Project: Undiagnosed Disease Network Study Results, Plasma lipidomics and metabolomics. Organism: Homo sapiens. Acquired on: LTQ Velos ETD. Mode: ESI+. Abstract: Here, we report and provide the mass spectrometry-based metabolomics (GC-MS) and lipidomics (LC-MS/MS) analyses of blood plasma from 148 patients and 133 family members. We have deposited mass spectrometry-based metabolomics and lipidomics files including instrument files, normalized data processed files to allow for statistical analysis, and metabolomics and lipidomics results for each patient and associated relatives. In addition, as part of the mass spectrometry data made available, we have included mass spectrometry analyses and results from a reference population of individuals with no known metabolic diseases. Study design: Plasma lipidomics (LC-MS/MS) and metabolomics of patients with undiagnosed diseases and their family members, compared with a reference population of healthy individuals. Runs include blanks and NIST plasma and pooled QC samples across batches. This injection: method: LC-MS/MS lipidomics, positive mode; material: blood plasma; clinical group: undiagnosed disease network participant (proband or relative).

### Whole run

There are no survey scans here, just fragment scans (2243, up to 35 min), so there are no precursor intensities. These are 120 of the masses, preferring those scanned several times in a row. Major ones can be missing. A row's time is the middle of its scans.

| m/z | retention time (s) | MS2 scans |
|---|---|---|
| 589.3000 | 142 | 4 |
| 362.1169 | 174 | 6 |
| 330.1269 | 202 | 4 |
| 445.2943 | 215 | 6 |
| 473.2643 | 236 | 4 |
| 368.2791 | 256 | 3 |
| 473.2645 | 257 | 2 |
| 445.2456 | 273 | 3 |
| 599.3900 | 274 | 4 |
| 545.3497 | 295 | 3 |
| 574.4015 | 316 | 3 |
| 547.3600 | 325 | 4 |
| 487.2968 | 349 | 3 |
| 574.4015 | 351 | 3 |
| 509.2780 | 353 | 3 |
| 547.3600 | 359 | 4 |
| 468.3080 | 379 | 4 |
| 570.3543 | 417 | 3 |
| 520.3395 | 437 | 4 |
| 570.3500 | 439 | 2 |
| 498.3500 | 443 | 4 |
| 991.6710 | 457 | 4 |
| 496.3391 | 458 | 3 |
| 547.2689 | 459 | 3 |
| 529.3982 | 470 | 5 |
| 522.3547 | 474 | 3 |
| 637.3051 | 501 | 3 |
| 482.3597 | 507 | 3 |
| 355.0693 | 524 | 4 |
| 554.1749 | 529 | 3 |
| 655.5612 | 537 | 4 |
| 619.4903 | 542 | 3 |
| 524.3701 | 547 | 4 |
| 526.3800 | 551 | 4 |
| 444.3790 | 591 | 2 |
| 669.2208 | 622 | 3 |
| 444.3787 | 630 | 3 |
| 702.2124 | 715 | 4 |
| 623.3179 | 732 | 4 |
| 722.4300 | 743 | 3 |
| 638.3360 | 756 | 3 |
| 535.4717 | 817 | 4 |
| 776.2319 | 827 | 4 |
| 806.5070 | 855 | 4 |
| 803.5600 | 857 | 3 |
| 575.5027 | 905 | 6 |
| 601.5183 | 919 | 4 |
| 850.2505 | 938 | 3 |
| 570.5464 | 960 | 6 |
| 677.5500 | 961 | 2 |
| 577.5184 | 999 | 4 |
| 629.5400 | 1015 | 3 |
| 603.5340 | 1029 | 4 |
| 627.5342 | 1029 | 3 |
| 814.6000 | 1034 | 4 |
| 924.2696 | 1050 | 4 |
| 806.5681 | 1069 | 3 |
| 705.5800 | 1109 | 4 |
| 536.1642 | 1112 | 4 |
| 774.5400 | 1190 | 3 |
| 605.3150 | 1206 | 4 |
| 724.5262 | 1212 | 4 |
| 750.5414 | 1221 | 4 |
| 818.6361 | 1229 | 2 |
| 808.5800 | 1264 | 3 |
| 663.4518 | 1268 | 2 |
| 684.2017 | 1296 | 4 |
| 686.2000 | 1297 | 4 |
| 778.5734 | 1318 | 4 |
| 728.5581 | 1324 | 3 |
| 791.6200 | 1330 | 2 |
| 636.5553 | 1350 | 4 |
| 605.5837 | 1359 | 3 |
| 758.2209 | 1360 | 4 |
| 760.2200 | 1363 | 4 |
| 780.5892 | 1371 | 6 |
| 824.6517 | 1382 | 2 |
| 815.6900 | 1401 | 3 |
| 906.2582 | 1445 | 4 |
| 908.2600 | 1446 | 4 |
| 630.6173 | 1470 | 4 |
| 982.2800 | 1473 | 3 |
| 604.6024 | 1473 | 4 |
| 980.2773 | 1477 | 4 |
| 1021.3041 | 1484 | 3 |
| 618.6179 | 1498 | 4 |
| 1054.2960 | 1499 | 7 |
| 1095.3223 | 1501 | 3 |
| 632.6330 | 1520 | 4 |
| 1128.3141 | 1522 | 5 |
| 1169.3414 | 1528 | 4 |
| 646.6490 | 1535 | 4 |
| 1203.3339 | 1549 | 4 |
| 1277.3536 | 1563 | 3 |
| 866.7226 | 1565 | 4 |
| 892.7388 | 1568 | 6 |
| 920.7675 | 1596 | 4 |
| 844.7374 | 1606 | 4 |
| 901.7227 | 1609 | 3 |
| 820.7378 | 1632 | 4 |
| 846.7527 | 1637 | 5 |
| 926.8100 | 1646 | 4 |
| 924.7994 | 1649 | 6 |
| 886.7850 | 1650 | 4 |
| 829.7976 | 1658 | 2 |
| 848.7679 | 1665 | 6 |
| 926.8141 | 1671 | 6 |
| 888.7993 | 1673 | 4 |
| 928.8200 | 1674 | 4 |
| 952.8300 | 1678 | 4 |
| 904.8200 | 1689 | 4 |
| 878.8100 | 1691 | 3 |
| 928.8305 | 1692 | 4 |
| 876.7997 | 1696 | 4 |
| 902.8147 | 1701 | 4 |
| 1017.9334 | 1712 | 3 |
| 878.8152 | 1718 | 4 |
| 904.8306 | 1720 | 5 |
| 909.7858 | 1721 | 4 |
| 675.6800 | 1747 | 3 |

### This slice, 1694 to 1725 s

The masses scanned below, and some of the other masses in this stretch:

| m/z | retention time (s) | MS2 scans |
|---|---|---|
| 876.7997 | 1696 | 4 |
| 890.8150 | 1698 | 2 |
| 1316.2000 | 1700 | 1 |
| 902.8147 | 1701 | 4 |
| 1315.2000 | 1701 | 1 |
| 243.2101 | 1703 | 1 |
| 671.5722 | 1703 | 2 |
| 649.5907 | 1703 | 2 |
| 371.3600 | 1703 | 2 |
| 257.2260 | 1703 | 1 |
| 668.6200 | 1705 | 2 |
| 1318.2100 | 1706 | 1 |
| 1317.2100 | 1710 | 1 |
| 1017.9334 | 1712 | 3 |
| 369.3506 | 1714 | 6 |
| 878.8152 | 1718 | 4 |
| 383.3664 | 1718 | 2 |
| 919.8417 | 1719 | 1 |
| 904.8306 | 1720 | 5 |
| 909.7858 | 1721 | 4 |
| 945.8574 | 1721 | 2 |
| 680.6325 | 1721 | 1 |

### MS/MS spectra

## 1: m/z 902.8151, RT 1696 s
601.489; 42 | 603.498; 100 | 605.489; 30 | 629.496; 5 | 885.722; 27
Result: Likely formula C57H104O6 ([M+NH4]+, ion C57H108NO6+). Likely class: Glycerolipids. A better scan would help confirm this.
Peak formulas, by exact mass: 603.498 C38H67O5+

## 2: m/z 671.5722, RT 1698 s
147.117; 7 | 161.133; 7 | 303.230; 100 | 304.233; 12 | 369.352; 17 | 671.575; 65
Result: A weak lead: CE 18:2, C45H76O2, [M+Na]+.
Peak formulas, by exact mass: 147.117 C11H15+ | 161.133 C12H17+ | 303.230 C18H32NaO2+ | 369.352 C27H45+ | 671.575 C45H76NaO2+ (precursor)

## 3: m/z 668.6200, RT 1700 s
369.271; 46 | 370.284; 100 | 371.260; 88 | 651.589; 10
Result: Best ion formula, uncertain: C41H82NO5+. A better scan would help confirm this. Much of the strong signal is not assigned to this ion.

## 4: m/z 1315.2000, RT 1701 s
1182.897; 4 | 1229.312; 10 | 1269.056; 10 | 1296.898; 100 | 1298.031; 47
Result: Best ion formula, uncertain: C90H156NO4+. Another ion of the same compound would help confirm this. Much of the strong signal is not assigned to this ion.

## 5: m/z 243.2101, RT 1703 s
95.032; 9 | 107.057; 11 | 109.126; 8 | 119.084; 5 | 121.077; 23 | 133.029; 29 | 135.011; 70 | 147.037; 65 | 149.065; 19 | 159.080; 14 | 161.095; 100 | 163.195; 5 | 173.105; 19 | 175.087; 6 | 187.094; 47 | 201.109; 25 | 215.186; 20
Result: Composition C18H27+; not identified further. A better scan would help confirm this. Much of the strong signal is not assigned to this ion.

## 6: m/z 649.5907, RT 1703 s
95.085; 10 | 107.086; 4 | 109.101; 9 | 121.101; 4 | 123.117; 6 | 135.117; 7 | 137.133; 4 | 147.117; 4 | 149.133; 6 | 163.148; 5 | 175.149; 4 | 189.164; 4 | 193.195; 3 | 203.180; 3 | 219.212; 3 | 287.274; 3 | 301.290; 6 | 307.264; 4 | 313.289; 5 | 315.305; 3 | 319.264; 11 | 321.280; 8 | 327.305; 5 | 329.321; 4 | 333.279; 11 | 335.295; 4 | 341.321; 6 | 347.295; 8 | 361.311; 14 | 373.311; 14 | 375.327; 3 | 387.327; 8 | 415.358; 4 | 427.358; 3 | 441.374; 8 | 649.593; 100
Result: Appears at about the same time as scan 2, and the two masses fit one molecule, C45H76O2, as [M+Na]+ there and [M+H]+ here. The ion is then C45H77O2+.
Peak formulas, by exact mass: 95.085 C7H11+ | 107.086 C8H11+ | 109.101 C8H13+ | 121.101 C9H13+ | 123.117 C9H15+ | 135.117 C10H15+ | 137.133 C10H17+ | 147.117 C11H15+ | 149.133 C11H17+ | 163.148 C12H19+ | 175.149 C13H19+ | 189.164 C14H21+ | 193.195 C14H25+ | 203.180 C15H23+ | 219.212 C16H27+ | 287.274 C21H35+ | 301.290 C22H37+ | 307.264 C20H35O2+ | 313.289 C23H37+ | 315.305 C23H39+ | 319.264 C21H35O2+ | 321.280 C21H37O2+ | 327.305 C24H39+ | 329.321 C24H41+ | 333.279 C22H37O2+ | 335.295 C22H39O2+ | 341.321 C25H41+ | 347.295 C23H39O2+ | 361.311 C24H41O2+ | 373.311 C25H41O2+ | 375.327 C25H43O2+ | 387.327 C26H43O2+ | 415.358 C28H47O2+ | 427.358 C29H47O2+ | 441.374 C30H49O2+ | 649.593 C45H77O2+ (precursor)

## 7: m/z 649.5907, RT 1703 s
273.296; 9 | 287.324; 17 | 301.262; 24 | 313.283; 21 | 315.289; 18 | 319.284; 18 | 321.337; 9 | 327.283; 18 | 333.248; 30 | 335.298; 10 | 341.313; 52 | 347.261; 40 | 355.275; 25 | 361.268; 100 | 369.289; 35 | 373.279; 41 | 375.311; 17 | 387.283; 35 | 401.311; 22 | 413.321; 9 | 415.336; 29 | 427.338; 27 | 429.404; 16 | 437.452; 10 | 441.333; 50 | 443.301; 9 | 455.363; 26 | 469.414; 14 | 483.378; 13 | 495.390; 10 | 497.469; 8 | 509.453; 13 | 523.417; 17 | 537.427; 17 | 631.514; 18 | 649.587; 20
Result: Comes out with scan 2, and the two masses fit one molecule, C45H76O2, as [M+Na]+ there and [M+H]+ here. The ion is then C45H77O2+.

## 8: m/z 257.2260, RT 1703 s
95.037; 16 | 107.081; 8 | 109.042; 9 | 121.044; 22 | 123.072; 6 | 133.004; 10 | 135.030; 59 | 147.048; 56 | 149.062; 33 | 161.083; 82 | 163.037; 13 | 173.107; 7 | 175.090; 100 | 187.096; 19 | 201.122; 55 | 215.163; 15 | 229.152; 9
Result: Composition C19H29+; not identified further. A better scan would help confirm this. Much of the strong signal is not assigned to this ion.

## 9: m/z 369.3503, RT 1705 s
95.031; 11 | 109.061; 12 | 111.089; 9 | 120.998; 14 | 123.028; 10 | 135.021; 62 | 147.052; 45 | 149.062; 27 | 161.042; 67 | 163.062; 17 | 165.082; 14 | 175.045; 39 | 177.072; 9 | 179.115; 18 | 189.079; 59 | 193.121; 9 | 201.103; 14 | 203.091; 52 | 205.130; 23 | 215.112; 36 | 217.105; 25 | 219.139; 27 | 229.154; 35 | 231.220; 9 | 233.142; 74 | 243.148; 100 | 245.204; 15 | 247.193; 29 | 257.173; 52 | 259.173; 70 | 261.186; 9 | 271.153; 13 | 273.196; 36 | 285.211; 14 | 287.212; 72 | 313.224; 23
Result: Composition C27H45+; not identified further. A better scan would help confirm this. Much of the strong signal is not assigned to this ion.

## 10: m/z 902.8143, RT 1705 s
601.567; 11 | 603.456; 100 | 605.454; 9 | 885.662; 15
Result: Best ion formula, uncertain: C57H108NO6+. A better scan would help confirm this. Much of the strong signal is not assigned to this ion.

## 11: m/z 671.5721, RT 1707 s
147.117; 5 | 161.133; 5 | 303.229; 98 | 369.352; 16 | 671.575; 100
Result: A weak lead: CE 18:2, C45H76O2, [M+Na]+.
Peak formulas, by exact mass: 147.117 C11H15+ | 161.133 C12H17+ | 303.229 C18H32NaO2+ | 369.352 C27H45+ | 671.575 C45H76NaO2+ (precursor)

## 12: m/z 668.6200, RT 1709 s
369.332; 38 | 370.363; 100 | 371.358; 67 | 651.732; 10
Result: Best ion formula, uncertain: C41H82NO5+. A better scan would help confirm this.

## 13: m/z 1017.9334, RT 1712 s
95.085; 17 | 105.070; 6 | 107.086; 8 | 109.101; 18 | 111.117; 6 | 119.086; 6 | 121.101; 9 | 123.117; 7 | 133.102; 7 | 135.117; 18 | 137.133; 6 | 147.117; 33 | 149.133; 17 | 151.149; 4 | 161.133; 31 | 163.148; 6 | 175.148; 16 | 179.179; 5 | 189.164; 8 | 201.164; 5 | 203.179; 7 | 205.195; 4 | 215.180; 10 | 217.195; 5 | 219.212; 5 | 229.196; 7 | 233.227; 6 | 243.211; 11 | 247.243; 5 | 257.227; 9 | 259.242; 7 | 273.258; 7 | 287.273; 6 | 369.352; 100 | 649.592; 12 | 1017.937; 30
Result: Low-mass fragments fit 163.148 C12H19+, 161.133 C12H17+, 149.133 C11H17+, 147.117 C11H15+, 137.133 C10H17+, 135.117 C10H15+, 133.102 C10H13+, 123.117 C9H15+, 121.101 C9H13+, 119.086 C9H11+, 111.117 C8H15+, 109.101 C8H13+, 107.086 C8H11+, 105.070 C8H9+, 95.085 C7H11+.

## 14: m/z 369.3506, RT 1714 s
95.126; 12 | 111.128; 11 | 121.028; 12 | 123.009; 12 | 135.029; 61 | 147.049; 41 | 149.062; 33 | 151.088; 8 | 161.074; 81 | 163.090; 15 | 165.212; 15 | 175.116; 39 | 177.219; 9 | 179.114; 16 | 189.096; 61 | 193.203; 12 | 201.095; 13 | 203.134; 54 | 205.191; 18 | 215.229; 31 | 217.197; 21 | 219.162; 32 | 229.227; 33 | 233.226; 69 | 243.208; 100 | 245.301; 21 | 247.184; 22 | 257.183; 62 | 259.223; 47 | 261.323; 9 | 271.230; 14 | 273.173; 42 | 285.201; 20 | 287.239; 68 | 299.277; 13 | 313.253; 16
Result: Composition C27H45+; not identified further. A better scan would help confirm this. Much of the strong signal is not assigned to this ion.

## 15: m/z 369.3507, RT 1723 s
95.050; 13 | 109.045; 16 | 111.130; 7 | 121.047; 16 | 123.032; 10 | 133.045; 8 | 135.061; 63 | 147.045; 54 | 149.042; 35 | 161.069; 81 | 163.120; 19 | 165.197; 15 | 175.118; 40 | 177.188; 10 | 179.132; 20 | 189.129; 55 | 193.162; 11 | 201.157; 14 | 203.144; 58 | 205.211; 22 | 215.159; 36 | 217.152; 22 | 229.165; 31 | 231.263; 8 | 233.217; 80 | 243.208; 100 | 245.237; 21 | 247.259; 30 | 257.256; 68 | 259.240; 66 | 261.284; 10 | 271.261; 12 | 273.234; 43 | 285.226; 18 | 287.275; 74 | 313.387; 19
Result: Composition C27H45+; not identified further. A better scan would help confirm this. Much of the strong signal is not assigned to this ion.

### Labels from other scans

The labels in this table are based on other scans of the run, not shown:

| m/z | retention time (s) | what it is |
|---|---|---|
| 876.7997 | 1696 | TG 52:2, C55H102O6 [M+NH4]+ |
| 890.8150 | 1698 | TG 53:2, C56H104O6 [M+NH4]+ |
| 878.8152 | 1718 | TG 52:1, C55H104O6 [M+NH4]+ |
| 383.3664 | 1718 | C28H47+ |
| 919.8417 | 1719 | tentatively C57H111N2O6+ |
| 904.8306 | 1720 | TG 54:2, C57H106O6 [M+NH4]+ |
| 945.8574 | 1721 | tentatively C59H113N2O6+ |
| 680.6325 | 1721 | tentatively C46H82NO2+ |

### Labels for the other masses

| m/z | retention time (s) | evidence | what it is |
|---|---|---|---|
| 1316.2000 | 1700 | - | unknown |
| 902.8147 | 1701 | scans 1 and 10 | probably C57H104O6 [M+NH4]+ |
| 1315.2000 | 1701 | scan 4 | tentatively C90H156NO4+ (the spectrum may be mixed) |
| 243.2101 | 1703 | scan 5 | probably C18H27+ (the spectrum may be mixed) |
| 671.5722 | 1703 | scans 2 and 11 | tentatively CE 18:2, C45H76O2 [M+Na]+ |
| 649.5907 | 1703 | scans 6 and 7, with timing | probably [M+H]+ of the molecule that gives 671.5722 (tentatively CE 18:2) |
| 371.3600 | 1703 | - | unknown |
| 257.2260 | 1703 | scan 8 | probably C19H29+ (the spectrum may be mixed) |
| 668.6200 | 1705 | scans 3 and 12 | tentatively C41H82NO5+ (the spectrum may be mixed) |
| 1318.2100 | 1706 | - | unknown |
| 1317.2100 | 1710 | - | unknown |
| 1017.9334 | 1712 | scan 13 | unknown |
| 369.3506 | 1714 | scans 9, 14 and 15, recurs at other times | probably C27H45+ (the spectrum may be mixed) (perhaps background, or a peak's tail) |
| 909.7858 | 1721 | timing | probably [M+Na]+ of the molecule that gives 904.8306 (TG 54:2) |

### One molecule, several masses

- At 1703 s, 2 masses probably come from one molecule, tentatively CE 18:2 (C45H76O2): 671.5722 [M+Na]+ and 649.5907 [M+H]+.
- At 1720 s, 2 masses probably come from one molecule, TG 54:2 (C57H106O6): 904.8306 [M+NH4]+ and 909.7858 [M+Na]+.